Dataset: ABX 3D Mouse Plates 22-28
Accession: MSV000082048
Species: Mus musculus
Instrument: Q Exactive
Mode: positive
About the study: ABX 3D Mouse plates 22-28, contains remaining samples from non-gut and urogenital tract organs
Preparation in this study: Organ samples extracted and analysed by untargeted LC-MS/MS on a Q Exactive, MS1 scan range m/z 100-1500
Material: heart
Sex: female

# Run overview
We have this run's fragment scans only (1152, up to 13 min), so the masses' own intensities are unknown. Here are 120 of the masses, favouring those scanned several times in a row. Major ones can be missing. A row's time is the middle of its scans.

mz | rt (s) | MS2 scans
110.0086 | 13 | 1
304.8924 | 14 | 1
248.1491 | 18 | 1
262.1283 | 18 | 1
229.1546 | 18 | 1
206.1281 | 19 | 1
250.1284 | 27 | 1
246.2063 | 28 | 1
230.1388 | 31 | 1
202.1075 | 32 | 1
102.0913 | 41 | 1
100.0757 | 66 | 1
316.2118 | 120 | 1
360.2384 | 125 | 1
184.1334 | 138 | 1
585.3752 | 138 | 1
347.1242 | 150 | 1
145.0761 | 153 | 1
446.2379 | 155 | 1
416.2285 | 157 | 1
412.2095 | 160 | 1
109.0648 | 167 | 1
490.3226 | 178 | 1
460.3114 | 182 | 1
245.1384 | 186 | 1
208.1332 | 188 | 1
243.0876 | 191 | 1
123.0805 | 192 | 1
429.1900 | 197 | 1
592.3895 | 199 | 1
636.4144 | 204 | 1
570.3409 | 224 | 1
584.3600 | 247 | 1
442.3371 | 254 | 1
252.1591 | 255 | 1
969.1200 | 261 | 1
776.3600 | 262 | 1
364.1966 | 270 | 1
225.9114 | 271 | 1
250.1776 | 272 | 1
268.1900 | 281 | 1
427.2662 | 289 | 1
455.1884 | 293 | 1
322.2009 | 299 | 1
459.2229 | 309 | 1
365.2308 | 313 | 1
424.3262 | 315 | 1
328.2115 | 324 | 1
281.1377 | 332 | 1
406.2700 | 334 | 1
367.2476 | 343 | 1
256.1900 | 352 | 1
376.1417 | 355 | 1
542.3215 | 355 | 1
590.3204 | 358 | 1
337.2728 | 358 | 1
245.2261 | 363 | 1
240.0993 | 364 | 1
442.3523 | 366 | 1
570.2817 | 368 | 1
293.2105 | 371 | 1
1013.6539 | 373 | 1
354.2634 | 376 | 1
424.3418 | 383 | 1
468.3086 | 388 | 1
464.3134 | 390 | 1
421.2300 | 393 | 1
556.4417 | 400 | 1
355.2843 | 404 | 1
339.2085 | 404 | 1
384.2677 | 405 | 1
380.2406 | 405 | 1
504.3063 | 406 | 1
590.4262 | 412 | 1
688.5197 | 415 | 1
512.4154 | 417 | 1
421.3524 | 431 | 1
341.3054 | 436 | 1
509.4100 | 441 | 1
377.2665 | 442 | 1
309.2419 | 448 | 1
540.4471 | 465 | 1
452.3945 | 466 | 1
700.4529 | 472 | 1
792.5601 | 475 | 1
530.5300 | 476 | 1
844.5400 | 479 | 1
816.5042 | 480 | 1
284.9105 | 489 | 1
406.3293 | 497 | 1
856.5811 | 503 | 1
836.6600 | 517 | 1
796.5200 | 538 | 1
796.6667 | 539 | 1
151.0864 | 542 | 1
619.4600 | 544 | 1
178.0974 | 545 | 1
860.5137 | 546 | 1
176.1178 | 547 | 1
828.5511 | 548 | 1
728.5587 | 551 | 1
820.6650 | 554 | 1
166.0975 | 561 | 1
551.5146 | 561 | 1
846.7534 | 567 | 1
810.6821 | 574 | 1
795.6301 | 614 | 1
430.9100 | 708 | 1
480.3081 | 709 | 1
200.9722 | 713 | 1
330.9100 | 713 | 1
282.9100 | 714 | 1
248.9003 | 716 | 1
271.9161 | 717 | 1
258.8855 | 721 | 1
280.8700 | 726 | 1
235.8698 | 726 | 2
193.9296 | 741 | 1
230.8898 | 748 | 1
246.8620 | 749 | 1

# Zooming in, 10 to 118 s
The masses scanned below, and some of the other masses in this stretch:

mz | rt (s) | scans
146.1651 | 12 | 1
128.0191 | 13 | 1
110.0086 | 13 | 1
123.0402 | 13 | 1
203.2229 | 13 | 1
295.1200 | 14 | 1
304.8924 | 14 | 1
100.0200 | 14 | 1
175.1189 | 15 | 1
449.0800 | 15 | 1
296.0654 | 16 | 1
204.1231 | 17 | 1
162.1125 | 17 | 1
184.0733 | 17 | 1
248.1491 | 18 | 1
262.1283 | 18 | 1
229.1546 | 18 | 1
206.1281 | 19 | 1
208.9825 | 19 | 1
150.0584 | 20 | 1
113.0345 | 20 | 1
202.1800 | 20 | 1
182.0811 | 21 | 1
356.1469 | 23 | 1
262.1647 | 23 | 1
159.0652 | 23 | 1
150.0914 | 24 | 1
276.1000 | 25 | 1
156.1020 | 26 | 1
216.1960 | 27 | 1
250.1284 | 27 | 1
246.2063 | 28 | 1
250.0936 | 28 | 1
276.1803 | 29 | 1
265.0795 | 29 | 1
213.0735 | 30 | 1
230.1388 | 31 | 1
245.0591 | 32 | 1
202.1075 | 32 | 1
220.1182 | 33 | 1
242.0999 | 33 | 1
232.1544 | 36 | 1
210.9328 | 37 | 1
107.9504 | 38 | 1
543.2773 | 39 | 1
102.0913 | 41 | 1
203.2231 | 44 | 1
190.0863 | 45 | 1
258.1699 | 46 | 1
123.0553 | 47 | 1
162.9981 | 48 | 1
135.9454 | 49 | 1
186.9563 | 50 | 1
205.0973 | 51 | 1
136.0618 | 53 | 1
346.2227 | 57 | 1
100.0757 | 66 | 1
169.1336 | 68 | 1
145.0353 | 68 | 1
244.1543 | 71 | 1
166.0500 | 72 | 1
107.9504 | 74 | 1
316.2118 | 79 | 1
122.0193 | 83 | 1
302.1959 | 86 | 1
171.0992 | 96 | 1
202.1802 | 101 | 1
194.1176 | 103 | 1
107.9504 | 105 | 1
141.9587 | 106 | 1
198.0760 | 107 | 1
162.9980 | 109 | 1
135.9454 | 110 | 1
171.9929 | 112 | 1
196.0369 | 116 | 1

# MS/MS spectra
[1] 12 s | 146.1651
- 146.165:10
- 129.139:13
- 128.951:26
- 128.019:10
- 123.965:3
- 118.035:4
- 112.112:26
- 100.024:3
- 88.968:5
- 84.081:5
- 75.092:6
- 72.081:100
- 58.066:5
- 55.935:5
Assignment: [M+H]+ of C7H19N3: spermidine, NCCCCNCCCN. Likely class: Organonitrogen compounds.
Chance of each structure for C7H19N3 [M+H]+: spermidine, NCCCCNCCCN: 0.93 | other: 0.07
Peaks: m/z 58.066 C3H8N+ (loss of C4H12N2) | m/z 72.081 C4H10N+ (loss of C3H10N2) | m/z 75.092 C3H11N2+ (loss of C4H9N) | m/z 129.139 C7H17N2+ (loss of NH3) | m/z 146.165 C7H20N3+ precursor

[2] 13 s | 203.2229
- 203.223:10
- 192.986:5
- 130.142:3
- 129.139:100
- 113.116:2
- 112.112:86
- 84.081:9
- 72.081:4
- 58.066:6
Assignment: Spermine, C10H26N4, [M+H]+, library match (level 2). SMILES NCCCNCCCCNCCCN. Belongs to Organonitrogen compounds.
Peaks: m/z 58.066 C3H8N+ | m/z 72.081 C4H10N+ | m/z 84.081 C5H10N+ | m/z 129.139 C7H17N2+ (loss of C3H10N2) | m/z 203.223 C10H27N4+ precursor

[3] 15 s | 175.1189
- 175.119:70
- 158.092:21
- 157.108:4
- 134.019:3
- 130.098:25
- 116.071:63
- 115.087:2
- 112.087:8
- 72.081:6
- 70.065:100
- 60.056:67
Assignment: Putatively Arginine (C6H14N4O2, [M+H]+): N=C(N)NCCCC(N)C(=O)O. Compound class: Carboxylic acids and derivatives.
Peaks: m/z 70.065 C4H8N+ | m/z 72.081 C4H10N+ | m/z 112.087 C5H10N3+ (loss of CH5NO2) | m/z 115.087 C5H11N2O+ (loss of CH4N2O) | m/z 116.071 C5H10NO2+ (loss of CH5N3) | m/z 130.098 C5H12N3O+ (loss of CH3NO) | m/z 157.108 C6H13N4O+ (loss of H2O) | m/z 158.092 C6H12N3O2+ (loss of NH3) | m/z 175.119 C6H15N4O2+ precursor

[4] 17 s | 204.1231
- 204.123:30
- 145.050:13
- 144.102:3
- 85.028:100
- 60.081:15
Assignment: Composition C9H18NO4+; not identified further. Likely class: Carboxylic acids and derivatives.
Peaks: m/z 60.081 C3H10N+ | m/z 85.028 C4H5O2+ | m/z 145.050 C6H9O4+ (loss of C3H9N) | m/z 204.123 C9H18NO4+ precursor

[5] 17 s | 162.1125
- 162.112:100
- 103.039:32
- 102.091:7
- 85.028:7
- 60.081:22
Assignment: Composition C7H16NO3+; not identified further.
Peaks: m/z 60.081 C3H10N+ | m/z 85.028 C4H5O2+ | m/z 102.091 C5H12NO+ (loss of C2H4O2) | m/z 103.039 C4H7O3+ (loss of C3H9N) | m/z 162.112 C7H16NO3+ precursor

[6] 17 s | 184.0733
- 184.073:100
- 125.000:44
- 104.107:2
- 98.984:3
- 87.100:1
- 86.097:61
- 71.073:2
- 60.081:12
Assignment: [M]+ of Phosphocholine (C5H15NO4P); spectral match. C[N+](C)(C)CCOP(=O)(O)O. Compound class: Organonitrogen compounds.
Peaks: m/z 60.081 C3H10N+ protonated trimethylamine | m/z 86.097 C5H12N+ (loss of H3PO4) | m/z 98.984 H4O4P+ (loss of C5H11N) | m/z 104.107 C5H14NO+ choline | m/z 125.000 C2H6O4P+ (loss of C3H9N) | m/z 184.073 C5H15NO4P+ precursor

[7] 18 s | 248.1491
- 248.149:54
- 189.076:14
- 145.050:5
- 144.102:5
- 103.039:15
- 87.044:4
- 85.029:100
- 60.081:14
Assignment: [M+H]+ of CAR 4:0;O, C11H21NO5; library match, given at the level the spectrum supports. Belongs to acylcarnitine.
Peaks: m/z 60.081 C3H10N+ | m/z 85.029 C4H5O2+ | m/z 103.039 C4H7O3+ | m/z 144.102 C7H14NO2+ | m/z 189.076 C8H13O5+ (loss of C3H9N) | m/z 248.149 C11H22NO5+ precursor

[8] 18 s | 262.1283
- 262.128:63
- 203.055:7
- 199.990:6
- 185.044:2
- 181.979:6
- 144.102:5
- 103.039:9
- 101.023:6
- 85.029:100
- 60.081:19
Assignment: CAR 4:1;O2, C11H19NO6, [M+H]+ (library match). Belongs to acylcarnitine.
Peaks: m/z 60.081 C3H10N+ | m/z 85.029 C4H5O2+ | m/z 101.023 C4H5O3+ | m/z 103.039 C4H7O3+ | m/z 144.102 C7H14NO2+ | m/z 185.044 C8H9O5+ | m/z 203.055 C8H11O6+ (loss of C3H9N) | m/z 262.128 C11H20NO6+ precursor

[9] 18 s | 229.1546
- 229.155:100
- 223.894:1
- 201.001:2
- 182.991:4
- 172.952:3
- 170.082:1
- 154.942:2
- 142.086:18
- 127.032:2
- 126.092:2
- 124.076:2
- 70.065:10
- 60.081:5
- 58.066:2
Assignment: Composition C11H21N2O3+; not identified further. Likely class: Carboxylic acids and derivatives.
Chance of each structure for C11H20N2O3 [M]+: Tmap, CC(C(=O)N1CCCC1C(=O)[O-])[N+](C)(C)C: 0.18 | other: 0.82
Peaks: m/z 58.066 C3H8N+ | m/z 60.081 C3H10N+ | m/z 70.065 C4H8N+ | m/z 124.076 C7H10NO+ | m/z 126.092 C7H12NO+ | m/z 142.086 C7H12NO2+ (loss of C4H9NO) | m/z 170.082 C8H12NO3+ (loss of C3H9N) | m/z 229.155 C11H21N2O3+ precursor

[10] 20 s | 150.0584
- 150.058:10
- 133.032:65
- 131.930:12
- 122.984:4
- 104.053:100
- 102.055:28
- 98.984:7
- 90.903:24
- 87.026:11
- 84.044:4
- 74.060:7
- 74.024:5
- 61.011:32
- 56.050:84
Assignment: [M+H]+ of Methionine (C5H11NO2S); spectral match. CSCCC(N)C(=O)O. (Organic acids and derivatives > Carboxylic acids and derivatives).
Peaks: m/z 56.050 C3H6N+ (loss of C2H6O2S) | m/z 61.011 C2H5S+ (loss of C3H7NO2) | m/z 74.024 C2H4NO2+ (loss of C3H8S) | m/z 74.060 C3H8NO+ (loss of C2H4OS) | m/z 84.044 C4H6NO+ | m/z 87.026 C4H7S+ (loss of CH5NO2) | m/z 102.055 C4H8NO2+ (loss of CH4S) | m/z 104.053 C4H10NS+ (loss of CH2O2) | m/z 133.032 C5H9O2S+ (loss of NH3) | m/z 150.058 C5H12NO2S+ precursor

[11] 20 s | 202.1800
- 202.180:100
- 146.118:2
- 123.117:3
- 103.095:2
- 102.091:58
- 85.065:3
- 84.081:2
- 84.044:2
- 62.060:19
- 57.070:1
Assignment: Level 2: 4-Hydroxy-1-(2-hydroxyethyl)-2,2,6,6-tetramethylpiperidine | C11H23NO2 | [M+H]+ | CC1(C)CC(O)CC(C)(C)N1CCO.
Peaks: m/z 62.060 C2H8NO+ | m/z 84.081 C5H10N+ tetrahydropyridinium (piperidine type) | m/z 85.065 C5H9O+ | m/z 102.091 C5H12NO+ | m/z 123.117 C9H15+ | m/z 146.118 C7H16NO2+ (loss of C4H8) | m/z 202.180 C11H24NO2+ precursor

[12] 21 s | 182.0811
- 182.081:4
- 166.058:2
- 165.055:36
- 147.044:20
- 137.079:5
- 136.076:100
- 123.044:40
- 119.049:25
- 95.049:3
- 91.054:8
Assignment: Neutral formula C9H11NO3 ([M+H]+); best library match Tyrosine, SMILES NC(Cc1ccc(O)cc1)C(=O)O. (Carboxylic acids and derivatives).
Peaks: m/z 91.054 C7H7+ (loss of C2H5NO3) | m/z 95.049 C6H7O+ (loss of C3H5NO2) | m/z 119.049 C8H7O+ (loss of CH5NO2) | m/z 123.044 C7H7O2+ (loss of C2H5NO) | m/z 136.076 C8H10NO+ (loss of CH2O2) | m/z 147.044 C9H7O2+ (loss of H2O + NH3) | m/z 165.055 C9H9O3+ (loss of NH3) | m/z 182.081 C9H12NO3+ precursor

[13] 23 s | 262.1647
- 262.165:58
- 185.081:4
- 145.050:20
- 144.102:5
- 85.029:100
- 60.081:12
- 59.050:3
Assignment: Level 3: CAR 5:0;O | C12H23NO5 | [M+H]+.
Peaks: m/z 60.081 C3H10N+ | m/z 85.029 C4H5O2+ | m/z 144.102 C7H14NO2+ | m/z 145.050 C6H9O4+ | m/z 262.165 C12H24NO5+ precursor

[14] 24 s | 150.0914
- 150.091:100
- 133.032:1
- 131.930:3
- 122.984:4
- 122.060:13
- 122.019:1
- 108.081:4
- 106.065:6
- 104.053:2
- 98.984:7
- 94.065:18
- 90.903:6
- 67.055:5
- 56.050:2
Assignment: Composition C9H12NO+; not identified further.
Peaks: m/z 56.050 C3H6N+ (loss of C6H6O) | m/z 67.055 C5H7+ (loss of C4H5NO) | m/z 94.065 C6H8N+ (loss of C3H4O) | m/z 106.065 C7H8N+ (loss of C2H4O) | m/z 108.081 C7H10N+ (loss of C2H2O) | m/z 122.060 C7H8NO+ (loss of C2H4) | m/z 150.091 C9H12NO+ precursor

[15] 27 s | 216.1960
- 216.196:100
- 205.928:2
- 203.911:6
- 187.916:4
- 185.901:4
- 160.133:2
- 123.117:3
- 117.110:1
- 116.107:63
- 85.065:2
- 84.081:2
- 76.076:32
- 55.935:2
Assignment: Ion C12H26NO2+, likely [M+H]+ of C12H25NO2; structure open.
Peaks: m/z 76.076 C3H10NO+ | m/z 116.107 C6H14NO+ | m/z 123.117 C9H15+ | m/z 216.196 C12H26NO2+ precursor

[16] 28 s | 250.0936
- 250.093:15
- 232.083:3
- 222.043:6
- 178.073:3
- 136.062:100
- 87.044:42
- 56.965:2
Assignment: Composition C10H12N5O3+; not identified further.
Peaks: m/z 87.044 C4H7O2+ | m/z 136.062 C5H6N5+ | m/z 250.093 C10H12N5O3+ precursor

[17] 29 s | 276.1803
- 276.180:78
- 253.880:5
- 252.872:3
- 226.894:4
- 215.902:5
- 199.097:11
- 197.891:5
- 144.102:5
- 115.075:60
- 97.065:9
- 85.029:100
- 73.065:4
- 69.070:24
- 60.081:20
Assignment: CAR 6:0;O, C13H25NO5, [M+H]+; acylcarnitine by its class-specific fragments. The places of the oxygens and of any double bond are not determined.
Peaks: m/z 60.081 C3H10N+ | m/z 69.070 C5H9+ | m/z 73.065 C4H9O+ | m/z 85.029 C4H5O2+ | m/z 97.065 C6H9O+ | m/z 115.075 C6H11O2+ | m/z 144.102 C7H14NO2+ | m/z 199.097 C10H15O4+ | m/z 276.180 C13H26NO5+ precursor

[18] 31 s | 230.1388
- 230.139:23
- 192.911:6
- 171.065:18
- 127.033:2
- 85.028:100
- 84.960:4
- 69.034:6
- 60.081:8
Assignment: Fragments are those of a acylcarnitine. Mass fits CAR 4:1, C11H19NO4, as [M+H]+. Double-bond position and branching are not determined.
Peaks: m/z 60.081 C3H10N+ | m/z 69.034 C4H5O+ | m/z 85.028 C4H5O2+ | m/z 171.065 C8H11O4+ (loss of C3H9N) | m/z 230.139 C11H20NO4+ precursor

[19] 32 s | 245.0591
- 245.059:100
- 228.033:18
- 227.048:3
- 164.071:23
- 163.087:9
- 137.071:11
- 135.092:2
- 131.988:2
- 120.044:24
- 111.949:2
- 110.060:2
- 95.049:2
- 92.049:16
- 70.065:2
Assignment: Ion C9H13N2O4S+, likely [M+H]+ of C9H12N2O4S; structure open.
Peaks: m/z 70.065 C4H8N+ | m/z 92.049 C6H6N+ | m/z 95.049 C6H7O+ | m/z 110.060 C6H8NO+ | m/z 120.044 C7H6NO+ | m/z 135.092 C8H11N2+ | m/z 137.071 C7H9N2O+ | m/z 163.087 C9H11N2O+ (loss of H2O3S) | m/z 164.071 C9H10NO2+ (loss of H3NO2S) | m/z 227.048 C9H11N2O3S+ (loss of H2O) | m/z 228.033 C9H10NO4S+ (loss of NH3) | m/z 245.059 C9H13N2O4S+ precursor

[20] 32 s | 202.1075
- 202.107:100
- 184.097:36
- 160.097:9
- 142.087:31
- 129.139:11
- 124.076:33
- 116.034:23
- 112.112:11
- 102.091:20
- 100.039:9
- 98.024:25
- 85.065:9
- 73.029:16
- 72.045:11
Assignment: Composition C9H16NO4+; not identified further. Likely class: Organooxygen compounds.
Peaks: m/z 72.045 C3H6NO+ | m/z 73.029 C3H5O2+ | m/z 85.065 C5H9O+ | m/z 98.024 C4H4NO2+ | m/z 100.039 C4H6NO2+ | m/z 102.091 C5H12NO+ | m/z 112.112 C7H14N+ (loss of C2H2O4) | m/z 116.034 C4H6NO3+ (loss of C5H10O) | m/z 124.076 C7H10NO+ (loss of C2H6O3) | m/z 142.087 C7H12NO2+ (loss of C2H4O2) | m/z 160.097 C7H14NO3+ (loss of C2H2O) | m/z 184.097 C9H14NO3+ (loss of H2O) | m/z 202.107 C9H16NO4+ precursor

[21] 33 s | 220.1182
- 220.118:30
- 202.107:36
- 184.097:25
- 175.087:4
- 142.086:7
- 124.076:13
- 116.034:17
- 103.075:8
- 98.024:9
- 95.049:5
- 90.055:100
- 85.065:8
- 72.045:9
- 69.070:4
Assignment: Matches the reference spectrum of pantothenic acid. Formula C9H17NO5, ion [M+H]+, structure CC(C)(CO)C(O)C(=O)NCCC(=O)O. Belongs to Organooxygen compounds.
Peaks: m/z 69.070 C5H9+ | m/z 72.045 C3H6NO+ | m/z 85.065 C5H9O+ | m/z 90.055 C3H8NO2+ | m/z 95.049 C6H7O+ | m/z 98.024 C4H4NO2+ | m/z 103.075 C5H11O2+ | m/z 116.034 C4H6NO3+ | m/z 124.076 C7H10NO+ | m/z 142.086 C7H12NO2+ (loss of C2H6O3) | m/z 184.097 C9H14NO3+ (loss of 2 H2O) | m/z 202.107 C9H16NO4+ (loss of H2O) | m/z 220.118 C9H18NO5+ precursor

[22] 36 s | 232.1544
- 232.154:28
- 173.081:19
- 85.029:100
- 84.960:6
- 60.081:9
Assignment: Lipid: CAR 4:0 (C11H21NO4, [M+H]+).
Peaks: m/z 60.081 C3H10N+ | m/z 85.029 C4H5O2+ | m/z 173.081 C8H13O4+ (loss of C3H9N) | m/z 232.154 C11H22NO4+ precursor

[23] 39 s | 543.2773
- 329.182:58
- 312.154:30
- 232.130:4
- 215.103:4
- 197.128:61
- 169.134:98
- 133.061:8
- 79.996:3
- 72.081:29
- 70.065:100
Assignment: Ion C23H39N6O9+, likely [M+H]+ of C23H38N6O9; structure open. Likely class: Polypeptides.
Chance of each structure for C23H38N6O9 [M+H]+: CC(C)C(N)C(=O)NC(CC(=O)O)C(=O)N1CCCC1C(=O)NC(C(=O)NC(CC(N)=O)C(=O)O)C(C)C (in silico): 0.20 | other: 0.80
Peaks: m/z 70.065 C4H8N+ | m/z 72.081 C4H10N+ | m/z 133.061 C4H9N2O3+ | m/z 169.134 C9H17N2O+ | m/z 197.128 C10H17N2O2+ | m/z 232.130 C9H18N3O4+

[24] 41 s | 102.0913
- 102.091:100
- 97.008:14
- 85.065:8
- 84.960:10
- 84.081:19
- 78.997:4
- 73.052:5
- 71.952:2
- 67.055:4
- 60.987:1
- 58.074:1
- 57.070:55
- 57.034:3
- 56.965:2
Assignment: Composition C5H12NO+; not identified further.
Peaks: m/z 57.034 C3H5O+ (loss of C2H7N) | m/z 57.070 C4H9+ (loss of CH3NO) | m/z 67.055 C5H7+ (loss of H2O + NH3) | m/z 84.081 C5H10N+ (loss of H2O) | m/z 85.065 C5H9O+ (loss of NH3) | m/z 102.091 C5H12NO+ precursor

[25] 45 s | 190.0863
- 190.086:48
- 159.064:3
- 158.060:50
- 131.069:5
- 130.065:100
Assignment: Ion C11H12NO2+, likely [M+H]+ of C11H11NO2; structure open.
Peaks: m/z 130.065 C9H8N+ (loss of C2H4O2) | m/z 158.060 C10H8NO+ (loss of CH4O) | m/z 190.086 C11H12NO2+ precursor

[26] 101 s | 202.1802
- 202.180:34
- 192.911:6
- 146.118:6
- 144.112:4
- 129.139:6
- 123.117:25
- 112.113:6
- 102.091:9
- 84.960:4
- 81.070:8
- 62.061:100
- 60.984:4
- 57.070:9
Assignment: [M+H]+ of C11H23NO2, probably 4-Hydroxy-1-(2-hydroxyethyl)-2,2,6,6-tetramethylpiperidine, CC1(C)CC(O)CC(C)(C)N1CCO.
Chance of each structure for C11H23NO2 [M+H]+: 4-Hydroxy-1-(2-hydroxyethyl)-2,2,6,6-tetramethylpiperidine, CC1(C)CC(O)CC(C)(C)N1CCO: 0.84 | other: 0.16
Peaks: m/z 57.070 C4H9+ | m/z 62.061 C2H8NO+ | m/z 81.070 C6H9+ | m/z 102.091 C5H12NO+ | m/z 112.113 C7H14N+ (loss of C4H10O2) | m/z 123.117 C9H15+ | m/z 146.118 C7H16NO2+ (loss of C4H8) | m/z 202.180 C11H24NO2+ precursor

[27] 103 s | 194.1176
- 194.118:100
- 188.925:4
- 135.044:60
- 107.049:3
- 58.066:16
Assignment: Tentatively (4-carboxyphenyl)methyl-trimethylazanium, C[N+](C)(C)Cc1ccc(C(=O)O)cc1 (C11H16NO2, [M]+).
Chance of each structure for C11H16NO2 [M]+: (4-carboxyphenyl)methyl-trimethylazanium, C[N+](C)(C)Cc1ccc(C(=O)O)cc1: 0.58 | (3-carboxyphenyl)methyl-trimethylazanium, C[N+](C)(C)Cc1cccc(C(=O)O)c1: 0.06 | other: 0.36
Peaks: m/z 58.066 C3H8N+ | m/z 107.049 C7H7O+ (loss of C4H9NO) | m/z 135.044 C8H7O2+ (loss of C3H9N) | m/z 194.118 C11H16NO2+ precursor

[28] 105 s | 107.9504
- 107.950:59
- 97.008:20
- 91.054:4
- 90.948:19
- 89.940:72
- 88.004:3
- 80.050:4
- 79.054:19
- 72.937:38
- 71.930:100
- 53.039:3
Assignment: Reads as inorganic or metal-containing ion.

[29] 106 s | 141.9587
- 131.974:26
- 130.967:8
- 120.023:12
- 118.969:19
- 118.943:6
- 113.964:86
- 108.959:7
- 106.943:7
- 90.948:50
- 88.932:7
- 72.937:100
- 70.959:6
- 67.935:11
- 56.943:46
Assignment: Reads as inorganic or metal-containing ion.

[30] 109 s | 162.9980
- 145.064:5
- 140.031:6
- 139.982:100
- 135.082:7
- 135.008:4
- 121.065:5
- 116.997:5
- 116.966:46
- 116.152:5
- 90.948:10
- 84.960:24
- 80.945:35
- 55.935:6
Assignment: Reads as inorganic or metal-containing ion.

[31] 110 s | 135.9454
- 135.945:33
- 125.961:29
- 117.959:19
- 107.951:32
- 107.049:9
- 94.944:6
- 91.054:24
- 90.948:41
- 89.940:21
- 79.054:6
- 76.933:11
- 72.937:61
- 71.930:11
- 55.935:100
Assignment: Reads as inorganic or metal-containing ion.

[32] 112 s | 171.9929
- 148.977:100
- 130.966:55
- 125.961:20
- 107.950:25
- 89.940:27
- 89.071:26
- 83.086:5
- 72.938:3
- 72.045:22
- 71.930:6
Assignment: Reads as inorganic or metal-containing ion.

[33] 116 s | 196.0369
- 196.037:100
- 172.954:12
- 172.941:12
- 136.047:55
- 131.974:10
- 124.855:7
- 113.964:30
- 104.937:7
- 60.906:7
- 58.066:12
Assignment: Tentative composition C10H7NNaO2+. Another ion of the same compound would help confirm this.

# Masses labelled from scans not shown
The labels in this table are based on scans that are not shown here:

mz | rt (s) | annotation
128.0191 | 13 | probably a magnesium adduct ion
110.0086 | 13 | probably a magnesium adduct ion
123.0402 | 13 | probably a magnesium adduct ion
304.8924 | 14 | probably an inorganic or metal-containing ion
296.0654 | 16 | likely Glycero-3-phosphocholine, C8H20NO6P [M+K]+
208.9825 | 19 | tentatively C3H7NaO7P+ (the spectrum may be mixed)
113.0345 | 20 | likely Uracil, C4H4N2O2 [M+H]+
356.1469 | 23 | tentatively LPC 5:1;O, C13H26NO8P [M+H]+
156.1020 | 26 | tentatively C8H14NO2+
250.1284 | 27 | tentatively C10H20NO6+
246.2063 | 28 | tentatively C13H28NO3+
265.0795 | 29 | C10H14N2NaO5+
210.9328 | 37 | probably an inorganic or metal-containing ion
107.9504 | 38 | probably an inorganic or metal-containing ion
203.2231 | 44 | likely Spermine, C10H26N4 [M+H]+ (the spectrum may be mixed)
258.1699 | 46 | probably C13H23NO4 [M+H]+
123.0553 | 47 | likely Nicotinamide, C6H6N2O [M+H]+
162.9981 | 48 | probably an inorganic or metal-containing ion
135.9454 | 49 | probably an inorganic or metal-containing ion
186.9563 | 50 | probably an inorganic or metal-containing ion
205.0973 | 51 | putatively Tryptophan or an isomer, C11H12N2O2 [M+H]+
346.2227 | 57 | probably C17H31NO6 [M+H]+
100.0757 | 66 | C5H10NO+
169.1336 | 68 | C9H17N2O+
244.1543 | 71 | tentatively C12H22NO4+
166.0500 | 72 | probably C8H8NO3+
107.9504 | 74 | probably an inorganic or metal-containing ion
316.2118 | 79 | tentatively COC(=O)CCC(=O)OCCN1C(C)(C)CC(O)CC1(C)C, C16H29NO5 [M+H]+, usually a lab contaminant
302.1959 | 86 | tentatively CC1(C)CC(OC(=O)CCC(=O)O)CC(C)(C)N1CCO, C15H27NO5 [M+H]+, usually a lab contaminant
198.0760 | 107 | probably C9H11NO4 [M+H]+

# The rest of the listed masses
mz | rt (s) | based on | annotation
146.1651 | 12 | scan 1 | spermidine, C7H19N3 [M+H]+
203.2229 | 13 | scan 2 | putatively Spermine, C10H26N4 [M+H]+
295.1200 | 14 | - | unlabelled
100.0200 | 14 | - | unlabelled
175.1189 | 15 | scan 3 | putatively Arginine, C6H14N4O2 [M+H]+
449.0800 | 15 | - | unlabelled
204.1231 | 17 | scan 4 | C9H18NO4+
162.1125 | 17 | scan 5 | C7H16NO3+
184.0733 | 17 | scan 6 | putatively Phosphocholine, C5H15NO4P [M]+
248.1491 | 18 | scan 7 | putatively CAR 4:0;O, C11H21NO5 [M+H]+
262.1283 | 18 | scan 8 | putatively CAR 4:1;O2, C11H19NO6 [M+H]+
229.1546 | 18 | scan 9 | C11H21N2O3+
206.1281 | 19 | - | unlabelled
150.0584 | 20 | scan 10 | putatively Methionine, C5H11NO2S [M+H]+
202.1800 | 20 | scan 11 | putatively 4-Hydroxy-1-(2-hydroxyethyl)-2,2,6,6-tetramethylpiperidine, C11H23NO2 [M+H]+, usually a lab contaminant
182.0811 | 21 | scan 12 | putatively Tyrosine, C9H11NO3 [M+H]+
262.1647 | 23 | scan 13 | CAR 5:0;O, C12H23NO5 [M+H]+
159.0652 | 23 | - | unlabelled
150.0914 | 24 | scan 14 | C9H12NO+
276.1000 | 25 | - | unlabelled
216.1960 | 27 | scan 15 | probably C12H25NO2 [M+H]+
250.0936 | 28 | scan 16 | C10H12N5O3+
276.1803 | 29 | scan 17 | CAR 6:0;O, C13H25NO5 [M+H]+
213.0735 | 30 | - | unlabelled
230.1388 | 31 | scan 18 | CAR 4:1, C11H19NO4 [M+H]+
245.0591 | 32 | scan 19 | probably C9H12N2O4S [M+H]+
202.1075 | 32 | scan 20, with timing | probably [M+H-H2O]+ of the molecule that gives 220.1182 (putatively pantothenic acid)
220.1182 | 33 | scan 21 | putatively pantothenic acid, C9H17NO5 [M+H]+
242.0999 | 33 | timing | probably [M+Na]+ of the molecule that gives 220.1182 (putatively pantothenic acid)
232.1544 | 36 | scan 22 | CAR 4:0, C11H21NO4 [M+H]+
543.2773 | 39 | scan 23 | probably C23H38N6O9 [M+H]+
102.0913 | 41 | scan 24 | C5H12NO+
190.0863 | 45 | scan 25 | probably C11H11NO2 [M+H]+
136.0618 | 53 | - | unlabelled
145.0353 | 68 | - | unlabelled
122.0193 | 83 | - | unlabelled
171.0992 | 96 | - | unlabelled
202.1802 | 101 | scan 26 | likely 4-Hydroxy-1-(2-hydroxyethyl)-2,2,6,6-tetramethylpiperidine, C11H23NO2 [M+H]+, usually a lab contaminant
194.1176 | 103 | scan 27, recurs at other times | tentatively (4-carboxyphenyl)methyl-trimethylazanium, C11H16NO2 [M]+, usually a lab contaminant (perhaps background, or a peak's tail)
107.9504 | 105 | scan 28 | probably an inorganic or metal-containing ion
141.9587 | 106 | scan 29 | probably an inorganic or metal-containing ion
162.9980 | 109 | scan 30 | probably an inorganic or metal-containing ion
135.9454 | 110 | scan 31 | probably an inorganic or metal-containing ion
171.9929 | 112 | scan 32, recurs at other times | probably an inorganic or metal-containing ion (perhaps background, or a peak's tail)
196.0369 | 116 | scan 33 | tentatively C10H7NNaO2+

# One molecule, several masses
- At 33 s, 3 masses probably come from one molecule, putatively pantothenic acid (C9H17NO5): 220.1182 [M+H]+, 242.0999 [M+Na]+ and 202.1075 [M+H-H2O]+.